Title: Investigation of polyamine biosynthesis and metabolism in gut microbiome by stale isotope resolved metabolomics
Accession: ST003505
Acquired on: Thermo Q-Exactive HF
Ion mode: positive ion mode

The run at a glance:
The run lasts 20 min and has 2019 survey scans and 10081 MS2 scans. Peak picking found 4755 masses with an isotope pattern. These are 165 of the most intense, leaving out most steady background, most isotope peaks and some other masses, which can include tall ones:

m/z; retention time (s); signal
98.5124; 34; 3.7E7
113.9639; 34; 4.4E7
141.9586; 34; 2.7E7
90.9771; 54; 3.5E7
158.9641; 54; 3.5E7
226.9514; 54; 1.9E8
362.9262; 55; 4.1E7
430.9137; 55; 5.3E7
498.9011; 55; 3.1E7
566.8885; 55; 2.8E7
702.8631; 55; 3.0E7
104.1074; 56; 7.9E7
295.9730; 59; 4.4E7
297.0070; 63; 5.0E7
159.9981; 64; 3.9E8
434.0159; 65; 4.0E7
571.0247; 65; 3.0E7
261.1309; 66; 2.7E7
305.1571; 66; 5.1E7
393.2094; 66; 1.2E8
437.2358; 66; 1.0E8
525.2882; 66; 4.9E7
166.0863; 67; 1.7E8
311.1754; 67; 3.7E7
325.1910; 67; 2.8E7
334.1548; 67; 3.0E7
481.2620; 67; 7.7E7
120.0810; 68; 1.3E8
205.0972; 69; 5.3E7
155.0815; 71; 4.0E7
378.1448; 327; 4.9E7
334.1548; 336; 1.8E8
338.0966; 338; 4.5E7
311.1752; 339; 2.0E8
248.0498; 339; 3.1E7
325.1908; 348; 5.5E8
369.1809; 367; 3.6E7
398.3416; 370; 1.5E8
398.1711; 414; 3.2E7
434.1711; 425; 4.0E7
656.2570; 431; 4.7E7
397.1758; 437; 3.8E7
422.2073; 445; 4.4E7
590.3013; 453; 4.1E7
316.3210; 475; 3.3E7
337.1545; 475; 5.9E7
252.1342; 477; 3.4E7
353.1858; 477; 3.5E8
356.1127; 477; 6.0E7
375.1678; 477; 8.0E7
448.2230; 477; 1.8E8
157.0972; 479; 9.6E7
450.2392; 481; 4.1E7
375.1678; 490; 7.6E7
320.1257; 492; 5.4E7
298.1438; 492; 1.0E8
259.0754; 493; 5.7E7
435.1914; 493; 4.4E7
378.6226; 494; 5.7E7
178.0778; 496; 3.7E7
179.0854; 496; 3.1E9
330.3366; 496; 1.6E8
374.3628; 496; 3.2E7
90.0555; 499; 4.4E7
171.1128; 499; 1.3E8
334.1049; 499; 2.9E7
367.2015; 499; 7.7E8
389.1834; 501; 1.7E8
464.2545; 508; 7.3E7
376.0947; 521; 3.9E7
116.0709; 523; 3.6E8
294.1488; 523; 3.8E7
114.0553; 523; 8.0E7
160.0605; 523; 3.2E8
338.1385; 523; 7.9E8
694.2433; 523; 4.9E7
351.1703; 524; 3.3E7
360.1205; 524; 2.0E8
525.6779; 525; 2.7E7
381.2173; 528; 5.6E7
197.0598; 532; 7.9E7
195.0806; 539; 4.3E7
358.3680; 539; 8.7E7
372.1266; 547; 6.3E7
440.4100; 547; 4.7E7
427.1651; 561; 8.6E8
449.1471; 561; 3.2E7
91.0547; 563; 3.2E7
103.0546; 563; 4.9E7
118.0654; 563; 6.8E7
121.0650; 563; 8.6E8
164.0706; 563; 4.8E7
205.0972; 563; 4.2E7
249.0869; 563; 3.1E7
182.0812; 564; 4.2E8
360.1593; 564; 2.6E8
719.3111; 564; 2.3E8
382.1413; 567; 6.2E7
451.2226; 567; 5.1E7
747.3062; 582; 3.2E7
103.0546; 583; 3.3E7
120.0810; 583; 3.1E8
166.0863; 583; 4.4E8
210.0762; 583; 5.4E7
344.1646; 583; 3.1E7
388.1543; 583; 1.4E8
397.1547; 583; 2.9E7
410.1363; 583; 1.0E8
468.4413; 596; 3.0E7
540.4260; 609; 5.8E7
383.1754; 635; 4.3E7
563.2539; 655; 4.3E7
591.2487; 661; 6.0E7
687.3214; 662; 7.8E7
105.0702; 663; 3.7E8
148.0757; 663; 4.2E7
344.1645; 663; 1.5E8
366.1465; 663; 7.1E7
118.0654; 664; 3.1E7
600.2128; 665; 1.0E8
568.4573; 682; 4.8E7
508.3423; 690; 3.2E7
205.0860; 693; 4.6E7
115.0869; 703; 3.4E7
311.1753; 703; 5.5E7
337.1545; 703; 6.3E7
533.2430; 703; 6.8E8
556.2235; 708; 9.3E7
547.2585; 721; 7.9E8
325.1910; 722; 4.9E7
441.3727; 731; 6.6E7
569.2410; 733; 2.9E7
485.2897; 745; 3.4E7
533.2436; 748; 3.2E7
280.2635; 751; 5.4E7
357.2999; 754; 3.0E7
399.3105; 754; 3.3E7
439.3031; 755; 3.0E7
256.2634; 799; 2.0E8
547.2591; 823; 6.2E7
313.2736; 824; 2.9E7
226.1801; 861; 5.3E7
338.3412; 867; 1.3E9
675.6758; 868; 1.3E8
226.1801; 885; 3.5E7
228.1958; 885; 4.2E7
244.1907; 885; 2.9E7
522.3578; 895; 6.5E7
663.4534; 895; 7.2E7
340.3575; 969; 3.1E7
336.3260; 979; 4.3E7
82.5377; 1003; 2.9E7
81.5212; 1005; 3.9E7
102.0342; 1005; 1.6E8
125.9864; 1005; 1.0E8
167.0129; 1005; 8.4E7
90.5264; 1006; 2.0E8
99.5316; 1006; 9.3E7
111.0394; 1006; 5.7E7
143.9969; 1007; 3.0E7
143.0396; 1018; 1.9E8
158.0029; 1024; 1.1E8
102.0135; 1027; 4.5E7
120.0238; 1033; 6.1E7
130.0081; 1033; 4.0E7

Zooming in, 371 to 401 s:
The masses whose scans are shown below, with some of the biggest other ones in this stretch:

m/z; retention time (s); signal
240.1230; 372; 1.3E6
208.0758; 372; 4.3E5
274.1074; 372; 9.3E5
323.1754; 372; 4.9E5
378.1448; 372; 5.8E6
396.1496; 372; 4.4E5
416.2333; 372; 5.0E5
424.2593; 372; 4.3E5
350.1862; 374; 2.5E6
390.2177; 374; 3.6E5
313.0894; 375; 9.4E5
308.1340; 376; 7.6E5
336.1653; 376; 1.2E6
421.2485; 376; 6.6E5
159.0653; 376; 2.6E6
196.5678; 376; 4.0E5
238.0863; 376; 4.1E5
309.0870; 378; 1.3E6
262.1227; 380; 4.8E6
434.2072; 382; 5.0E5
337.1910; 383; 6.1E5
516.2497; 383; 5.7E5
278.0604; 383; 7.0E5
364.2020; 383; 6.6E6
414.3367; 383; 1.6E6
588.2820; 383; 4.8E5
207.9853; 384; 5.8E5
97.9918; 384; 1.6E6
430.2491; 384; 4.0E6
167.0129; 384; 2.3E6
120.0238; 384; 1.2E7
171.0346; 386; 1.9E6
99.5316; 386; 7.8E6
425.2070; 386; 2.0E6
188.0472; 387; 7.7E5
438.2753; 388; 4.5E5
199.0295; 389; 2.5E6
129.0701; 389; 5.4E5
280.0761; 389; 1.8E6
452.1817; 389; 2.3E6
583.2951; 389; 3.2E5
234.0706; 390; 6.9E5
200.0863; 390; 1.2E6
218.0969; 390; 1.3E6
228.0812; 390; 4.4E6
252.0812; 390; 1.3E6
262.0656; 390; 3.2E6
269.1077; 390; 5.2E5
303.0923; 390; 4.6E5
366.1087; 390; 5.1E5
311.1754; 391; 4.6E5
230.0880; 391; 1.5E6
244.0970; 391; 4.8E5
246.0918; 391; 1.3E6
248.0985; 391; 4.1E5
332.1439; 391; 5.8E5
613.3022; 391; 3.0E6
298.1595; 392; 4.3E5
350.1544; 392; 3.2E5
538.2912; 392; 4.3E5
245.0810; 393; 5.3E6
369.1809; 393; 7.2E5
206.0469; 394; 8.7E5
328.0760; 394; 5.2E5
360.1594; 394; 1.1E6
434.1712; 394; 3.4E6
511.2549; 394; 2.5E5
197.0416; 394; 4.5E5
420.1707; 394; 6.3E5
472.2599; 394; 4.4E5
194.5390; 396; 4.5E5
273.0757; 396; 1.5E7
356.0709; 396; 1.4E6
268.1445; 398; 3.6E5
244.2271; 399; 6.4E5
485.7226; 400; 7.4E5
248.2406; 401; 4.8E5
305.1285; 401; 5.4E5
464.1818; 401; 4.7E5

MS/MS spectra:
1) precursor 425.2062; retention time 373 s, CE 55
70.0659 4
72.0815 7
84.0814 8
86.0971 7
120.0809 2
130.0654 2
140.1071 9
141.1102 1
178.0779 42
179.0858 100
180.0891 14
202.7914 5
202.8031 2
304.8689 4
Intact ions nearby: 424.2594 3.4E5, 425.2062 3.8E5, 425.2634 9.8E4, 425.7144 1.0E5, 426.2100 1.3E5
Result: [M+H]+ of C24H28N2O5; a weak lead is CC(=O)N(C)CCCCC(NC(=O)OCC1c2ccccc2-c2ccccc21)C(=O)O or something close to it. Estimated probability 0.51.
Fragment ions:
  m/z 70.0659 C4H8N+
  m/z 72.0815 C4H10N+
  m/z 84.0814 C5H10N+
  m/z 86.0971 C5H12N+
  m/z 140.1071 C8H14NO+
  m/z 178.0779 C14H10+•
  m/z 179.0858 C14H11+

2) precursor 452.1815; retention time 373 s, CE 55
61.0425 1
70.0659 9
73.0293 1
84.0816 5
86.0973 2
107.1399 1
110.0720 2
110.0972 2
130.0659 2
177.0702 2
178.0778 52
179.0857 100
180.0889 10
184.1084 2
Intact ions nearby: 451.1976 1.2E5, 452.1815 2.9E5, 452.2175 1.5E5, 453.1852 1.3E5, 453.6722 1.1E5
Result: Best ion formula, uncertain: C24H26N3O6+. Estimated probability 0.66.
Fragment ions:
  m/z 70.0659 C4H8N+
  m/z 84.0816 C5H10N+
  m/z 178.0778 C14H10+•
  m/z 179.0857 C14H11+

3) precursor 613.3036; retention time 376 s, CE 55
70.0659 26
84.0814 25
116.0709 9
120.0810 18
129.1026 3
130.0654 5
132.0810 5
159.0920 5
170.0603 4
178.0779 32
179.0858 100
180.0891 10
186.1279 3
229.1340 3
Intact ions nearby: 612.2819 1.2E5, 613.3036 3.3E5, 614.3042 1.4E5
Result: Best ion formula, uncertain: C35H41N4O6+. Estimated probability 0.83.
Fragment ions:
  m/z 70.0659 C4H8N+
  m/z 84.0814 C5H10N+
  m/z 116.0709 C5H10NO2+
  m/z 120.0810 C8H10N+
  m/z 130.0654 C9H8N+
  m/z 132.0810 C9H10N+
  m/z 159.0920 C10H11N2+
  m/z 170.0603 C11H8NO+
  m/z 178.0779 C14H10+•
  m/z 179.0858 C14H11+

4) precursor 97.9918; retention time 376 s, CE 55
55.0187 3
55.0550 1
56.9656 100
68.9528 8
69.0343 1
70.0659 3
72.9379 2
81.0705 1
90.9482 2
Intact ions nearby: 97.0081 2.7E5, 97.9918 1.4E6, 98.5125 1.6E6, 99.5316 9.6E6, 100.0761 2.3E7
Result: Reads as inorganic or metal-containing ion. Estimated probability 0.80. The spectrum may be mixed.

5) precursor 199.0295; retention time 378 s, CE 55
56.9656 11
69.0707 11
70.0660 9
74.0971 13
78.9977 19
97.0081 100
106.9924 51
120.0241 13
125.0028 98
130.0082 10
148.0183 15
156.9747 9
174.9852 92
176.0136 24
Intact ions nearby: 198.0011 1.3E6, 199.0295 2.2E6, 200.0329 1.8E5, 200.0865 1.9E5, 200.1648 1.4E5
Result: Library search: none. No formula scored well.

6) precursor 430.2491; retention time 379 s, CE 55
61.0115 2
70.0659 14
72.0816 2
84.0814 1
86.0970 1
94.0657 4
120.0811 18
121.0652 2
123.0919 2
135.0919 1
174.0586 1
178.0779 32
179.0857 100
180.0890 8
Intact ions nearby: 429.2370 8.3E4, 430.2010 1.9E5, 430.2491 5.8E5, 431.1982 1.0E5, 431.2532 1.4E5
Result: Ion C27H32N3O2+; neutral C27H31N3O2, RDBE 14; structure open.
Fragment ions:
  m/z 70.0659 C4H8N+
  m/z 94.0657 C6H8N+
  m/z 120.0811 C8H10N+
  m/z 178.0779 C14H10+•
  m/z 179.0857 C14H11+

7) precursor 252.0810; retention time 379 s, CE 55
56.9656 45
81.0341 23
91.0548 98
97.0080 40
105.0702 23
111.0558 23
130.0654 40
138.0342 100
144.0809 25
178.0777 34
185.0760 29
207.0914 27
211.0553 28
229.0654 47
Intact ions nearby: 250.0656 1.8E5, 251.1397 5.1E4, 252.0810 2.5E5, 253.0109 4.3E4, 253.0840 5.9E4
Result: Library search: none. No formula scored well. Small ions: 144.0809 C10H10N+, 130.0654 C9H8N+, 111.0558 C5H7N2O+, 105.0702 C8H9+, 91.0548 C7H7+, 81.0341 C5H5O+. Often a marker: 130.0654 (indole methylene), 91.0548 (benzyl or tropylium); isomers are possible.

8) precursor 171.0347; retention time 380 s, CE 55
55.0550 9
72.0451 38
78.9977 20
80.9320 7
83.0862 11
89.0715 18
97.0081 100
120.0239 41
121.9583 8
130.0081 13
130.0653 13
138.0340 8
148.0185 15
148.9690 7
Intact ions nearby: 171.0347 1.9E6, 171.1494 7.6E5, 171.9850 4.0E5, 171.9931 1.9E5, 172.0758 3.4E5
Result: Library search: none. No formula scored well.

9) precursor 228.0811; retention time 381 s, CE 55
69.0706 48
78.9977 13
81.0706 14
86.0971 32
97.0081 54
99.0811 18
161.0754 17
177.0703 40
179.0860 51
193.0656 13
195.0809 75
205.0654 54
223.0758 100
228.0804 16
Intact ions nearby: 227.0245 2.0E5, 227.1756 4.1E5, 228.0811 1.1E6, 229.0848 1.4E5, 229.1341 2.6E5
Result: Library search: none. No formula scored well. Small ions: 99.0811 C6H11O+, 86.0971 C5H12N+, 81.0706 C6H9+, 69.0706 C5H9+. Often a marker: 86.0971 (leucine or isoleucine immonium); isomers are possible.

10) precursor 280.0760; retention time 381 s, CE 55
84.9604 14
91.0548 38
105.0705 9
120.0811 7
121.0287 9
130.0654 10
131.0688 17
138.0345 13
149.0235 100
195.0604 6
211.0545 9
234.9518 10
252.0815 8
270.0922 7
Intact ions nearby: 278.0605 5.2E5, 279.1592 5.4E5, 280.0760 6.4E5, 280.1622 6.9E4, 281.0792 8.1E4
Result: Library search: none. Formula candidates: C12H14N3O3S+, score 0.39. Small ions: 149.0235 C8H5O3+, 130.0654 C9H8N+, 120.0811 C8H10N+, 105.0705 C8H9+, 91.0548 C7H7+. Often a marker: 149.0235 (phthalate), 91.0548 (benzyl or tropylium); isomers are possible.

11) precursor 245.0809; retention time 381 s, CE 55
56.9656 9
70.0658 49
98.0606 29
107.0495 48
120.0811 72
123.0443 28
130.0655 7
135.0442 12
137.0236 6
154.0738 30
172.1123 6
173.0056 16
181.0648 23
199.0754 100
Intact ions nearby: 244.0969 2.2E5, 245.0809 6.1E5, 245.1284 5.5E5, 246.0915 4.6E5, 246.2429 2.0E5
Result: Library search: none. No formula scored well. Losses from the precursor: CH2O2 to 199.0754, CH2O2 + H2O to 181.0648. Small ions: 137.0236 C7H5O3+, 123.0443 C7H7O2+, 107.0495 C7H7O+, 98.0606 C5H8NO+, 70.0658 C4H8N+. Often a marker: 70.0658 (proline immonium); isomers are possible.

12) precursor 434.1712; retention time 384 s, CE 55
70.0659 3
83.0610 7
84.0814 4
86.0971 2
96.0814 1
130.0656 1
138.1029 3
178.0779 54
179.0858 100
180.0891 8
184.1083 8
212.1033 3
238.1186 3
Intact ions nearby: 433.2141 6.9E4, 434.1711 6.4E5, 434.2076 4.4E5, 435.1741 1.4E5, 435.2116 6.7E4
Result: Best ion formula, uncertain: C24H24N3O5+. Estimated probability 0.57.
Fragment ions:
  m/z 83.0610 C4H7N2+
  m/z 84.0814 C5H10N+
  m/z 178.0779 C14H10+•
  m/z 179.0858 C14H11+
  m/z 184.1083 C8H14N3O2+

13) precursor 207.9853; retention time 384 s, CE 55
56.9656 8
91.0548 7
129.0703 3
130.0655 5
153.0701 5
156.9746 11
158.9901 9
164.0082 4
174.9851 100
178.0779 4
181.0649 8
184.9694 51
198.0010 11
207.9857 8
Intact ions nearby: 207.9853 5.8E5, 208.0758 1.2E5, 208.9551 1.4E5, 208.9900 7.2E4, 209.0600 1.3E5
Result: Reads as inorganic or metal-containing ion. Estimated probability 0.80.

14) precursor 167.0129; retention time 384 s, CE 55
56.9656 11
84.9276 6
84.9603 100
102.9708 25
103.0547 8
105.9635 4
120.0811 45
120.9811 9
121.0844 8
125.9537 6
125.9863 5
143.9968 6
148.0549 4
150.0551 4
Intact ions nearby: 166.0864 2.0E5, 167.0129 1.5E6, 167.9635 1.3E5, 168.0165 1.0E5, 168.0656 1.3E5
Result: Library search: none. No formula scored well.

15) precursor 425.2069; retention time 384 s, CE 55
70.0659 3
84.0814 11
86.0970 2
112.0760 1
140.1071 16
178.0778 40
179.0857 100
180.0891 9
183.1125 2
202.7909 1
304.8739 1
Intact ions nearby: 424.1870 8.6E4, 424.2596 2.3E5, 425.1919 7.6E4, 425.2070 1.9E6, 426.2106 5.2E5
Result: [M+H]+ of C24H28N2O5; a weak lead is CC(=O)N(C)CCCCC(NC(=O)OCC1c2ccccc2-c2ccccc21)C(=O)O or something close to it. Estimated probability 0.51.
Fragment ions:
  m/z 84.0814 C5H10N+
  m/z 140.1071 C8H14NO+
  m/z 178.0778 C14H10+•
  m/z 179.0857 C14H11+

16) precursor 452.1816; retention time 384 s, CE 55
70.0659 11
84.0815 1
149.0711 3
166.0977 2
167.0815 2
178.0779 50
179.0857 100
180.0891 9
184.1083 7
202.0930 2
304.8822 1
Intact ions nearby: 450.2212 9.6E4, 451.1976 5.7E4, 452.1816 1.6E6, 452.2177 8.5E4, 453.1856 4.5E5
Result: Best ion formula, uncertain: C24H26N3O6+. Estimated probability 0.66.
Fragment ions:
  m/z 70.0659 C4H8N+
  m/z 178.0779 C14H10+•
  m/z 179.0857 C14H11+
  m/z 184.1083 C8H14N3O2+

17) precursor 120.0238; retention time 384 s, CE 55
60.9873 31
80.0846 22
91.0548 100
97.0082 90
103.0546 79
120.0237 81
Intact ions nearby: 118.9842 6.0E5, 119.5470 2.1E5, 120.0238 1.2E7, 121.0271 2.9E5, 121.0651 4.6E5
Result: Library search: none. No formula scored well.

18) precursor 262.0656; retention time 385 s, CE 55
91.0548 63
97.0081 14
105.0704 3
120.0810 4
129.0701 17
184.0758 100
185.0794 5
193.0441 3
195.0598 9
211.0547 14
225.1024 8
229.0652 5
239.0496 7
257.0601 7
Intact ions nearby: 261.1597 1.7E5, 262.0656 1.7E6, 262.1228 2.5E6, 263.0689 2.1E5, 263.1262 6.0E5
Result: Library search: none. No formula scored well. Small ions: 129.0701 C10H9+, 91.0548 C7H7+. Often a marker: 91.0548 (benzyl or tropylium); isomers are possible. The spectrum may be mixed.

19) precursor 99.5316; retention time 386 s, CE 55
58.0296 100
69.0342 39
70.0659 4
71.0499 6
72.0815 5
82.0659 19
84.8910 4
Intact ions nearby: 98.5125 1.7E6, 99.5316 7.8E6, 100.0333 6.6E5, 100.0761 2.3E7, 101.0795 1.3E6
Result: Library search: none. No formula scored well. The spectrum may be mixed.

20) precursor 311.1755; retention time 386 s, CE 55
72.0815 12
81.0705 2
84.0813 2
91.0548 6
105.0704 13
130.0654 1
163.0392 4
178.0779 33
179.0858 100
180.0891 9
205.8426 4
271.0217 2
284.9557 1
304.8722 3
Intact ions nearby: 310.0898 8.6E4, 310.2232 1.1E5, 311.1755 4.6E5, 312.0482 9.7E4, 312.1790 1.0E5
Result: [M+H]+ of C19H22N2O2; a weak lead is NCCCCNC(=O)OCC1c2ccccc2-c2ccccc21 or something close to it. Estimated probability 0.51.
Possible structures for C19H22N2O2 [M+H]+ (probability):
  NCCCCNC(=O)OCC1c2ccccc2-c2ccccc21: 0.45
  not listed: 0.55
Fragment ions:
  m/z 72.0815 C4H10N+
  m/z 91.0548 C7H7+
  m/z 105.0704 C8H9+
  m/z 178.0779 C14H10+•
  m/z 179.0858 C14H11+

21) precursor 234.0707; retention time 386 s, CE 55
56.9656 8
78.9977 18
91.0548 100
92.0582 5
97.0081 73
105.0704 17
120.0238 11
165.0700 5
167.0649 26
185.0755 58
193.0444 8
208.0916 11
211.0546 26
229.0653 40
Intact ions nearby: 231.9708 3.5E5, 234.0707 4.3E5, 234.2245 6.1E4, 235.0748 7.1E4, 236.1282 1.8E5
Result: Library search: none. No formula scored well. Small ions: 105.0704 C8H9+, 91.0548 C7H7+. Often a marker: 91.0548 (benzyl or tropylium); isomers are possible.

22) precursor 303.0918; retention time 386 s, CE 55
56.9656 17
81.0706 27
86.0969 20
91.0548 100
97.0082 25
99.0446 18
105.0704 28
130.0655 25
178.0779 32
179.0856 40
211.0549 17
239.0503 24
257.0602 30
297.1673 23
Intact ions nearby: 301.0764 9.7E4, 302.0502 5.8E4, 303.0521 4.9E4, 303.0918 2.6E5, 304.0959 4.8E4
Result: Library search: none. No formula scored well. Small ions: 130.0655 C9H8N+, 105.0704 C8H9+, 99.0446 C5H7O2+, 91.0548 C7H7+, 86.0969 C5H12N+, 81.0706 C6H9+. Often a marker: 130.0655 (indole methylene), 91.0548 (benzyl or tropylium), 86.0969 (leucine or isoleucine immonium); isomers are possible.

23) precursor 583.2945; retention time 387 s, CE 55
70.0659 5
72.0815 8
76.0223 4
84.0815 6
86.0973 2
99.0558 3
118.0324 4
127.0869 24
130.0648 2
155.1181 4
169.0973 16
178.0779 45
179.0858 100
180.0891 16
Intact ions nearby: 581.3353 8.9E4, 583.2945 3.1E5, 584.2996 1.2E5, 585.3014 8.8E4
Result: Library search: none. No formula scored well. Small ions: 169.0973 C8H13N2O2+, 127.0869 C6H11N2O+, 84.0815 C5H10N+, 72.0815 C4H10N+.

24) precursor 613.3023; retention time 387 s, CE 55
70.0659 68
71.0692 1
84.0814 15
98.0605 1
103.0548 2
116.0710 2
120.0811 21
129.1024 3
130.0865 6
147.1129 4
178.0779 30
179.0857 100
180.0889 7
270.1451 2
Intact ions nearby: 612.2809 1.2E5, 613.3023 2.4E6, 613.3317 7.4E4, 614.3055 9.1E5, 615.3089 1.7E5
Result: Best ion formula, uncertain: C35H41N4O6+. Estimated probability 0.83.
Fragment ions:
  m/z 70.0659 C4H8N+
  m/z 84.0814 C5H10N+
  m/z 120.0811 C8H10N+
  m/z 130.0865 C6H12NO2+
  m/z 178.0779 C14H10+•
  m/z 179.0857 C14H11+

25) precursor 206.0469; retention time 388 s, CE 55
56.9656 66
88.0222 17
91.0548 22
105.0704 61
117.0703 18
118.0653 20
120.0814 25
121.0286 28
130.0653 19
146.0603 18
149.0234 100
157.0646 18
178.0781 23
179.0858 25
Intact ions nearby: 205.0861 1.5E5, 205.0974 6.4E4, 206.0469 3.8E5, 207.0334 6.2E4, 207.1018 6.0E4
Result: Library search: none. No formula scored well. Small ions: 149.0234 C8H5O3+, 130.0653 C9H8N+, 118.0653 C8H8N+, 117.0703 C9H9+, 91.0548 C7H7+. Often a marker: 149.0234 (phthalate), 130.0653 (indole methylene), 91.0548 (benzyl or tropylium); isomers are possible.

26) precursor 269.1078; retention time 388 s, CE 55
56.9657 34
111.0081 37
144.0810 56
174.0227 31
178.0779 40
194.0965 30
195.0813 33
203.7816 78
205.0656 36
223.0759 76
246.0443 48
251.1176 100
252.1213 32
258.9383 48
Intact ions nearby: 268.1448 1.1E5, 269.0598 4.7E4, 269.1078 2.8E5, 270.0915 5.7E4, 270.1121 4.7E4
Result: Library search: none. No formula scored well. Small ions: 144.0810 C10H10N+.

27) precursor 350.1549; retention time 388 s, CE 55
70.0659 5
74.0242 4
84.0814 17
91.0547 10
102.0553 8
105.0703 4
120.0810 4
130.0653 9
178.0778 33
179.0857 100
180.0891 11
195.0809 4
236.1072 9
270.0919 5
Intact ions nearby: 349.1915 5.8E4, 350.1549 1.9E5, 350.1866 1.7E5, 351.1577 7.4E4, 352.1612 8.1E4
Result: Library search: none. Formula candidates: C25H20NO+, score 0.15. Small ions: 130.0653 C9H8N+, 102.0553 C4H8NO2+, 91.0547 C7H7+, 84.0814 C5H10N+. Often a marker: 84.0814 (lysine or pipecolate immonium); isomers are possible.

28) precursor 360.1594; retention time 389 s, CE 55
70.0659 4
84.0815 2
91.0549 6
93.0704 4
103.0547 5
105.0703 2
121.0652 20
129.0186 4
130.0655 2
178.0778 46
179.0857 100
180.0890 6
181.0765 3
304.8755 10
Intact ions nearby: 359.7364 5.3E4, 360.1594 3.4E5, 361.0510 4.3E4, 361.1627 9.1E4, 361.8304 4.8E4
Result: The ion is C23H22NO3+. Estimated probability 0.96. Likely class: Fluorenes.
Fragment ions:
  m/z 91.0549 C7H7+
  m/z 93.0704 C7H9+
  m/z 103.0547 C8H7+
  m/z 121.0652 C8H9O+
  m/z 178.0778 C14H10+•
  m/z 179.0857 C14H11+

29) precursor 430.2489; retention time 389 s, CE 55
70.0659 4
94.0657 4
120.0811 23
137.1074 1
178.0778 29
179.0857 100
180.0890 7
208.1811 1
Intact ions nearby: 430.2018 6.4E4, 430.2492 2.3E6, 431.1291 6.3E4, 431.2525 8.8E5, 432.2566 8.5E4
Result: Formula only (level 4): C27H31N3O2, [M+H]+.
Fragment ions:
  m/z 70.0659 C4H8N+
  m/z 94.0657 C6H8N+
  m/z 120.0811 C8H10N+
  m/z 178.0778 C14H10+•
  m/z 179.0857 C14H11+

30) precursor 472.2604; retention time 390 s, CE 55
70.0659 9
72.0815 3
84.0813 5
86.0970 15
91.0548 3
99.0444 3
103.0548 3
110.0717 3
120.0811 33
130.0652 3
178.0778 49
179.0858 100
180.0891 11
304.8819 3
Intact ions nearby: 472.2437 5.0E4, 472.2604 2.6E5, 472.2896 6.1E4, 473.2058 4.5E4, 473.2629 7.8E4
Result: Best ion formula, uncertain: C29H34N3O3+. Estimated probability 0.58.
Fragment ions:
  m/z 70.0659 C4H8N+
  m/z 84.0813 C5H10N+
  m/z 86.0970 C5H12N+
  m/z 120.0811 C8H10N+
  m/z 178.0778 C14H10+•
  m/z 179.0858 C14H11+

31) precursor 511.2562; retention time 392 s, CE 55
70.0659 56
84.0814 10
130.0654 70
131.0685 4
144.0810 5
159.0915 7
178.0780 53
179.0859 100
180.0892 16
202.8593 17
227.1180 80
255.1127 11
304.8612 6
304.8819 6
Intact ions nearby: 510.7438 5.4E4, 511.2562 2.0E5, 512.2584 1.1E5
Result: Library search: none. No formula scored well. Small ions: 130.0654 C9H8N+, 84.0814 C5H10N+, 70.0659 C4H8N+. Often a marker: 130.0654 (indole methylene), 70.0659 (proline immonium); isomers are possible.

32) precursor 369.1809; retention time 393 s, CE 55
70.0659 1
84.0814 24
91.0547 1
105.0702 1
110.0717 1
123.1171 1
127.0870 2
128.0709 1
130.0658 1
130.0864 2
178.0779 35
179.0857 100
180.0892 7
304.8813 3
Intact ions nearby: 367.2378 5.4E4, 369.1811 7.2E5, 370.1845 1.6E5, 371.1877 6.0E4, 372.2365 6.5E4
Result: Ion C21H25N2O4+, likely [M+H]+ of C21H24N2O4; structure open. Estimated probability 0.72.
Fragment ions:
  m/z 84.0814 C5H10N+
  m/z 178.0779 C14H10+•
  m/z 179.0857 C14H11+

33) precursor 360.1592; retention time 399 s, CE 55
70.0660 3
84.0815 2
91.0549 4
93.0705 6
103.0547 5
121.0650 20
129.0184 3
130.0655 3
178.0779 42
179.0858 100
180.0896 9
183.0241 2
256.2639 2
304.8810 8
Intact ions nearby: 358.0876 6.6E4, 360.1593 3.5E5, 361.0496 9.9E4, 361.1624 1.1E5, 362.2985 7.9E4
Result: The ion is C23H22NO3+. Estimated probability 0.96.
Fragment ions:
  m/z 93.0705 C7H9+
  m/z 103.0547 C8H7+
  m/z 121.0650 C8H9O+
  m/z 178.0779 C14H10+•
  m/z 179.0858 C14H11+

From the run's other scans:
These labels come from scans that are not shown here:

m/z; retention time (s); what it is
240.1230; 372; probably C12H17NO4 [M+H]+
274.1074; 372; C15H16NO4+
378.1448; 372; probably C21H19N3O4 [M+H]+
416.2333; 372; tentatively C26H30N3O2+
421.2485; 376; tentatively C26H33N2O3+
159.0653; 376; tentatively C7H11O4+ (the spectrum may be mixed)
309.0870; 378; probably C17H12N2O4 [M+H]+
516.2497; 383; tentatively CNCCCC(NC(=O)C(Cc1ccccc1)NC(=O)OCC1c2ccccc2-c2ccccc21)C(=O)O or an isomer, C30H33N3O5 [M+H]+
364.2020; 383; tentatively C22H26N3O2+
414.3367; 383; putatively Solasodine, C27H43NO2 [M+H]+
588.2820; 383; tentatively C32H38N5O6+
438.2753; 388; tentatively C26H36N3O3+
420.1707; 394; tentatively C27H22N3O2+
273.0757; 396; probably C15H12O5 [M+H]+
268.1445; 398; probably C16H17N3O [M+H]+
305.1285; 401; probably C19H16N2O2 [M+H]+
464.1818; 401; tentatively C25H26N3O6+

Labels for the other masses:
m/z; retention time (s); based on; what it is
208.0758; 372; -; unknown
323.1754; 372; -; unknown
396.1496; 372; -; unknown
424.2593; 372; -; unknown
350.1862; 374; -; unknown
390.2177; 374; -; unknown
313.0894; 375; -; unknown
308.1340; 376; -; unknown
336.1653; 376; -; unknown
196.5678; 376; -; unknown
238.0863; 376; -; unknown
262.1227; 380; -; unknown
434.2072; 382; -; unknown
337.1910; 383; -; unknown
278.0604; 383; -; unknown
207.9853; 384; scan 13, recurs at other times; probably an inorganic or metal-containing ion (perhaps background, or a peak's tail)
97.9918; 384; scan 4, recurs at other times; probably an inorganic or metal-containing ion (perhaps background, or a peak's tail)
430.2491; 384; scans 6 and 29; probably C27H31N3O2 [M+H]+
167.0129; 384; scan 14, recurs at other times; unknown (perhaps background, or a peak's tail)
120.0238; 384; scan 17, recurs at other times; unknown (perhaps background, or a peak's tail)
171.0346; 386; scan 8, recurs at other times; unknown (perhaps background, or a peak's tail)
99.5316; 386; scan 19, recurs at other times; unknown (perhaps background, or a peak's tail)
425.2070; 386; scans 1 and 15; tentatively CC(=O)N(C)CCCCC(NC(=O)OCC1c2ccccc2-c2ccccc21)C(=O)O or an isomer, C24H28N2O5 [M+H]+
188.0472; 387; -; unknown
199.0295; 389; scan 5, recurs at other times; unknown (perhaps background, or a peak's tail)
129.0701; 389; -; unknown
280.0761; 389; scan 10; unknown
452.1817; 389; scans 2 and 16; tentatively C24H26N3O6+
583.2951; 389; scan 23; unknown
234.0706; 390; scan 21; unknown
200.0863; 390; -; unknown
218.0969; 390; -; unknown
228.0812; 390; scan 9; unknown
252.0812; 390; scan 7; unknown
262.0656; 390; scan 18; unknown
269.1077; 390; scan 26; unknown
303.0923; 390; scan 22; unknown
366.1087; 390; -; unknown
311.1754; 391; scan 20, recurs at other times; tentatively NCCCCNC(=O)OCC1c2ccccc2-c2ccccc21 or an isomer, C19H22N2O2 [M+H]+ (perhaps background, or a peak's tail)
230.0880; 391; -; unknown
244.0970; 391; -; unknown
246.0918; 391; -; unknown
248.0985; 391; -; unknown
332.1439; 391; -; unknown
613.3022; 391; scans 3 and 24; tentatively C35H41N4O6+
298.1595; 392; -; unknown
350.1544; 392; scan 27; unknown
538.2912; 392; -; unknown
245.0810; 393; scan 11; unknown
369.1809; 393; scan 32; probably C21H24N2O4 [M+H]+
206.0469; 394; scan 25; unknown
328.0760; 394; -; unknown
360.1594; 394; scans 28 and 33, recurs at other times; C23H22NO3+ (perhaps background, or a peak's tail)
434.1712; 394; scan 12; tentatively C24H24N3O5+
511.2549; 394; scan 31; unknown
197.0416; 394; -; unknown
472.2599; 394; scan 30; tentatively C29H34N3O3+
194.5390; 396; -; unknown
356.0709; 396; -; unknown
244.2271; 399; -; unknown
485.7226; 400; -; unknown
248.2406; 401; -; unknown